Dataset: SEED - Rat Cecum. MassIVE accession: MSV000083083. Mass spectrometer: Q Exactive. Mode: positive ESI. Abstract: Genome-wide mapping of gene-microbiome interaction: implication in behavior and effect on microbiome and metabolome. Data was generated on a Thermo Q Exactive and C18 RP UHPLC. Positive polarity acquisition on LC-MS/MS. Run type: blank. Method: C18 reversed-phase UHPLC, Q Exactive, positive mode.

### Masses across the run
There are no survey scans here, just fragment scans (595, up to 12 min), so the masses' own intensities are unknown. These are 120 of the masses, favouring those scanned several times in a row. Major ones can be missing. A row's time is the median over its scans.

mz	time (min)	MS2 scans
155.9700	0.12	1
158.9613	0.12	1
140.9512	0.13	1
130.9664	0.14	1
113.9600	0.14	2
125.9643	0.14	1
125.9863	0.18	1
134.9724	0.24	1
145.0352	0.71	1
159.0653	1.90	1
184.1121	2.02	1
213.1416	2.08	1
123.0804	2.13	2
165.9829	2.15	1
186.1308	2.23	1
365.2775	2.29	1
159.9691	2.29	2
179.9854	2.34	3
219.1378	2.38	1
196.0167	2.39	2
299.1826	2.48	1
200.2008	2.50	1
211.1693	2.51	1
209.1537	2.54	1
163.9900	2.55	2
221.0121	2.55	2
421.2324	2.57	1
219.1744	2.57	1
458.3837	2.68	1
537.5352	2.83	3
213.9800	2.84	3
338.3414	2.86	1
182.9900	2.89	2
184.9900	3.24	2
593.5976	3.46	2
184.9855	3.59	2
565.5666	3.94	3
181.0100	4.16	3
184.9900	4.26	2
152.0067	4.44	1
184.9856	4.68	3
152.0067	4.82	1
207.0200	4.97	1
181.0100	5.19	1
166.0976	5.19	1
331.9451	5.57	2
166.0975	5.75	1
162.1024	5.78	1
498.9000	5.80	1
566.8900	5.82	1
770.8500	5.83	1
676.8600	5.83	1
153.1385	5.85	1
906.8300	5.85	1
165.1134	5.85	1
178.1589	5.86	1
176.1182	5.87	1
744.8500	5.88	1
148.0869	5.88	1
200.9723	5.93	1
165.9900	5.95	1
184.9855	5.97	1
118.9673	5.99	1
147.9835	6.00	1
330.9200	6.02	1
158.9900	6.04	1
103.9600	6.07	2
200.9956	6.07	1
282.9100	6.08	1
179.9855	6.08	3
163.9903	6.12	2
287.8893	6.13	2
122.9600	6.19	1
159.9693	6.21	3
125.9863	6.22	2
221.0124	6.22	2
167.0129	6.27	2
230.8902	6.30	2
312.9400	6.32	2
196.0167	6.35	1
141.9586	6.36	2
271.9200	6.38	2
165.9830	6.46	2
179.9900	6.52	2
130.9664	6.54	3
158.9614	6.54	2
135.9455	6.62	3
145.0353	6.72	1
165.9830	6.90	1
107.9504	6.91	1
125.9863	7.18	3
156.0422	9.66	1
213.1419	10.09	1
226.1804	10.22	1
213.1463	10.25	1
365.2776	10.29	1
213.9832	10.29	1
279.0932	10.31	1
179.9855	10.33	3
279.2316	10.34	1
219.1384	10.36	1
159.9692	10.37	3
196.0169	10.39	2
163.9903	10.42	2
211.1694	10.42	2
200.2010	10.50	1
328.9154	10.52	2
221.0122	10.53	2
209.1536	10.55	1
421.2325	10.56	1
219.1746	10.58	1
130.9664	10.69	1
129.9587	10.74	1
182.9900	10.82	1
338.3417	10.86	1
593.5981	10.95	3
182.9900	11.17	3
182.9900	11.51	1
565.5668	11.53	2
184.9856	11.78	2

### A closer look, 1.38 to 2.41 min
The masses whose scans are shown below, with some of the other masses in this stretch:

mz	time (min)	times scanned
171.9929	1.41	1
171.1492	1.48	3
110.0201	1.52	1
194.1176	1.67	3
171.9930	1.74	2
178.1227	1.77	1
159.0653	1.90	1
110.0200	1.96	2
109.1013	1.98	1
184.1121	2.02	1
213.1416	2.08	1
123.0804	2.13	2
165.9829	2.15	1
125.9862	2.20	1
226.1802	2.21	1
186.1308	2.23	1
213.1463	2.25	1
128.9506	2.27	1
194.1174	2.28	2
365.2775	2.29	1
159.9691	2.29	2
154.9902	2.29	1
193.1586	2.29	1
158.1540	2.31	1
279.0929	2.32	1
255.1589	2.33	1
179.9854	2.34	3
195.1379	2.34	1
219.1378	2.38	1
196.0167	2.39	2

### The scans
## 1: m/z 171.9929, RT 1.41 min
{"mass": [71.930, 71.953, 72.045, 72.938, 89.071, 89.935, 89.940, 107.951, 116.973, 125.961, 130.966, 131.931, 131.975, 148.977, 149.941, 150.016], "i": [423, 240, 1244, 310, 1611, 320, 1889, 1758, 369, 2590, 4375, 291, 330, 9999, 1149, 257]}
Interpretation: Reads as inorganic or metal-containing ion. Estimated probability 0.80.

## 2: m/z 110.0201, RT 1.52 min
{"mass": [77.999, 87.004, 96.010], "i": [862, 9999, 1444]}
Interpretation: Reads as inorganic or metal-containing ion. Estimated probability 0.92.

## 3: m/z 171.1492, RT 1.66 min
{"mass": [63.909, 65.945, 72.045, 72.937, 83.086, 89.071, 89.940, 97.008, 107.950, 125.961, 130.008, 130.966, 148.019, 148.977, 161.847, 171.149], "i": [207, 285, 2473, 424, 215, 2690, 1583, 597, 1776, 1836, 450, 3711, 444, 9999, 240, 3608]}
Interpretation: Tentative composition C9H19N2O+. Much of the strong signal is not assigned to this ion.

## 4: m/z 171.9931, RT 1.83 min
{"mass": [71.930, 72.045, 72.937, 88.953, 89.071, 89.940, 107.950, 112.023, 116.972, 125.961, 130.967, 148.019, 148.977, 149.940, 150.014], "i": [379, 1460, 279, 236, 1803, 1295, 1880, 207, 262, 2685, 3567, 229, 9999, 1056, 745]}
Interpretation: Reads as inorganic or metal-containing ion. Estimated probability 0.80.

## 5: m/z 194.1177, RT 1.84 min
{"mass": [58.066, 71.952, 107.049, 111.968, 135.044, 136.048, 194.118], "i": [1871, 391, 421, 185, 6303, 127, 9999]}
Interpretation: Tentatively (4-carboxyphenyl)methyl-trimethylazanium, C[N+](C)(C)Cc1ccc(C(=O)O)cc1 or a related isomer (C11H16NO2, [M]+). Estimated probability 0.52.
Fragment ions: 194.118: C11H16NO2+ (precursor); 135.044: C8H7O2+ (loss of C3H9N); 107.049: C7H7O+ (loss of C4H9NO); 58.066: C3H8N+
Structure candidates for C11H16NO2 [M]+, most likely first: (4-carboxyphenyl)methyl-trimethylazanium, C[N+](C)(C)Cc1ccc(C(=O)O)cc1 35%; (3-carboxyphenyl)methyl-trimethylazanium, C[N+](C)(C)Cc1cccc(C(=O)O)c1 6%; not listed 59%

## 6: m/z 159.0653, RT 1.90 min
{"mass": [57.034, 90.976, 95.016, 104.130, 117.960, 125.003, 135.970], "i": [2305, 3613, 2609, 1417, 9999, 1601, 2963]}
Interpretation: Reads as inorganic or metal-containing ion. Estimated probability 0.80.

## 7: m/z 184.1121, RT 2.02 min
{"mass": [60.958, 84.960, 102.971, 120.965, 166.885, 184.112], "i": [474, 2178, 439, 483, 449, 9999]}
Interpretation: Tentative composition C13H14N+.

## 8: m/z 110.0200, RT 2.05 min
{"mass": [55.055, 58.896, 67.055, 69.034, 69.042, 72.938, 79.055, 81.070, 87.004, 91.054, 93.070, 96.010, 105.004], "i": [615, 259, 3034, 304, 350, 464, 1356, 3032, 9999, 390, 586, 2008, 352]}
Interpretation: No confident match or formula.

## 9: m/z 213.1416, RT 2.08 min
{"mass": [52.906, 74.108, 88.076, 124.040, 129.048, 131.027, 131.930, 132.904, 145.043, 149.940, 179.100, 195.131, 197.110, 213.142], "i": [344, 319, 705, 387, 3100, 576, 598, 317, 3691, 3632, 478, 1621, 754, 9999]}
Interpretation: Reads as inorganic or metal-containing ion. A better scan would help confirm this. Estimated probability 0.78.

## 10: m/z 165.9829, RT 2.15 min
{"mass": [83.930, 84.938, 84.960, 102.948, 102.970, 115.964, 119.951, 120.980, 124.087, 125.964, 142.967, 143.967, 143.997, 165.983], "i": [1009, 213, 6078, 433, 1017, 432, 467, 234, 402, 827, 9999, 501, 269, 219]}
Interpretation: Reads as inorganic or metal-containing ion. Estimated probability 0.80.

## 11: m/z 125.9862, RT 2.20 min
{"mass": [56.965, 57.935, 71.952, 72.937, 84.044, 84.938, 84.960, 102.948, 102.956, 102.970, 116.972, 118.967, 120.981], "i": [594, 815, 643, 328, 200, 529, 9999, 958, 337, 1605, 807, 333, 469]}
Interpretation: Reads as inorganic or metal-containing ion. Estimated probability 0.80.

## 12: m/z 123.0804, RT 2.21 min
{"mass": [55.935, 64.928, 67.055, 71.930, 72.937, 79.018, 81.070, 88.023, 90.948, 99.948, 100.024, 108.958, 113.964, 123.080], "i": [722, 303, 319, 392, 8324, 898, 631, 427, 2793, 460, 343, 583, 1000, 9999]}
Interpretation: C8H11O+; most likely C8H10O as [M+H]+. No structure assigned. Much of the strong signal is not assigned to this ion.

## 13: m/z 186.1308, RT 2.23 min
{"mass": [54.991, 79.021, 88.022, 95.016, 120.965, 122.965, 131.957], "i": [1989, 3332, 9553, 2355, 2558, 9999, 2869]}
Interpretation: Tentative composition C10H20NS+. A better scan would help confirm this.

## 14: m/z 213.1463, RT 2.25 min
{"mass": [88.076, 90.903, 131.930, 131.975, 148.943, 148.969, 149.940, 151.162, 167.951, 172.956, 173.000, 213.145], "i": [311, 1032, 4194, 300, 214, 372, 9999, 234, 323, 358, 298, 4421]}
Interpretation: Reads as inorganic or metal-containing ion. Estimated probability 0.80.

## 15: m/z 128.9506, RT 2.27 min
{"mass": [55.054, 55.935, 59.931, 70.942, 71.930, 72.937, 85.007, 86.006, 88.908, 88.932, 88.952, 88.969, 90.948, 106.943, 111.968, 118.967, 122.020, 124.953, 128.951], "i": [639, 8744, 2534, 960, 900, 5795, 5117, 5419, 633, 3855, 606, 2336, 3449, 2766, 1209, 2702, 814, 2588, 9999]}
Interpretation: Reads as inorganic or metal-containing ion. Estimated probability 0.80.

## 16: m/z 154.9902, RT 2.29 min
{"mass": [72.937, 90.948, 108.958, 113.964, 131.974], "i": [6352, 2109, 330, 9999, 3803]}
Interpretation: Reads as inorganic or metal-containing ion. Estimated probability 0.80.

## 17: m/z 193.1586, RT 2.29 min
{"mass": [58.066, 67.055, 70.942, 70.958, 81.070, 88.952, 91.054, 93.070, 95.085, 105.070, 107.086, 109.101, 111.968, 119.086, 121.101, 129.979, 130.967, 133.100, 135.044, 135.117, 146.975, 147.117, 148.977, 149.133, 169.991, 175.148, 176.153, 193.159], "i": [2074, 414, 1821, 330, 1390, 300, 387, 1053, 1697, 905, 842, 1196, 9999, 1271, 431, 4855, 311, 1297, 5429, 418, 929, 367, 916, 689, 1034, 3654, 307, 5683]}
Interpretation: C13H21O+; most likely C13H20O as [M+H]+. No structure assigned. Much of the strong signal is not assigned to this ion.

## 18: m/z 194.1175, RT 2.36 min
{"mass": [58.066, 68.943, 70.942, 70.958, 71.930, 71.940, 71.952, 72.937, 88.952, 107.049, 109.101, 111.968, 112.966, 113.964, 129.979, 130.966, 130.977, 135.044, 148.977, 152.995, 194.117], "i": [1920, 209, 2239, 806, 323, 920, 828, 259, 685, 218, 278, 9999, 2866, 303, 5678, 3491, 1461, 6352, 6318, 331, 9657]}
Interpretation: C11H16NO2+; most likely C11H16NO2 as [M]+. No structure assigned. Much of the strong signal is not assigned to this ion.

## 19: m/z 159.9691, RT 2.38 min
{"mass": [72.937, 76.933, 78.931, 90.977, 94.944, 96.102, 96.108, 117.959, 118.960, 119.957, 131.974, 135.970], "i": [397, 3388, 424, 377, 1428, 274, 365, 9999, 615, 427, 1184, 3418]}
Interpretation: Reads as inorganic or metal-containing ion. Estimated probability 0.80.

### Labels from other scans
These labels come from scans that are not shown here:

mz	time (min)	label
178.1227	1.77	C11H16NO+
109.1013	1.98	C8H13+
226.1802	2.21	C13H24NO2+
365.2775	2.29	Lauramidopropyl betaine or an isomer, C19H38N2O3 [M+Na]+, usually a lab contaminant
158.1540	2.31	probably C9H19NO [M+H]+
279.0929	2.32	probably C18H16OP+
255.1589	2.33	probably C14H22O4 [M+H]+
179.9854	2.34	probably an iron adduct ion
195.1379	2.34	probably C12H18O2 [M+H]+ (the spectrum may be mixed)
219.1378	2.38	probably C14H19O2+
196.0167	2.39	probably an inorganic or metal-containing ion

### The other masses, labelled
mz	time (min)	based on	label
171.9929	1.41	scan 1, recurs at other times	probably an inorganic or metal-containing ion (perhaps background, or a peak's tail)
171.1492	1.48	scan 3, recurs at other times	tentatively C9H19N2O+ (the spectrum may be mixed) (perhaps background, or a peak's tail)
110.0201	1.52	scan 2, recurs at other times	probably an inorganic or metal-containing ion (perhaps background, or a peak's tail)
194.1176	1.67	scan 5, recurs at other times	tentatively (4-carboxyphenyl)methyl-trimethylazanium or an isomer, C11H16NO2 [M]+, usually a lab contaminant (perhaps background, or a peak's tail)
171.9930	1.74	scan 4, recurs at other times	probably an inorganic or metal-containing ion (perhaps background, or a peak's tail)
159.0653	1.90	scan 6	probably an inorganic or metal-containing ion
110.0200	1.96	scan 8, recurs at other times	unassigned (perhaps background, or a peak's tail)
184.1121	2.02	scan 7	tentatively C13H14N+
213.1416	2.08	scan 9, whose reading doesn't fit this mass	unassigned
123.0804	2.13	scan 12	probably C8H10O [M+H]+ (the spectrum may be mixed)
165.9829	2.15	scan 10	probably an inorganic or metal-containing ion
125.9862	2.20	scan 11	probably an inorganic or metal-containing ion
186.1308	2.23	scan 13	tentatively C10H20NS+
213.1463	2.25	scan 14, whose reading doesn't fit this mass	unassigned
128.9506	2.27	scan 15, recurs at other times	probably an inorganic or metal-containing ion (perhaps background, or a peak's tail)
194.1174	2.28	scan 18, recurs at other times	probably C11H16NO2 [M]+ (the spectrum may be mixed) (perhaps background, or a peak's tail)
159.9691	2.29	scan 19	probably an inorganic or metal-containing ion
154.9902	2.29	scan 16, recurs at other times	probably an inorganic or metal-containing ion (perhaps background, or a peak's tail)
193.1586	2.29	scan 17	probably C13H20O [M+H]+ (the spectrum may be mixed)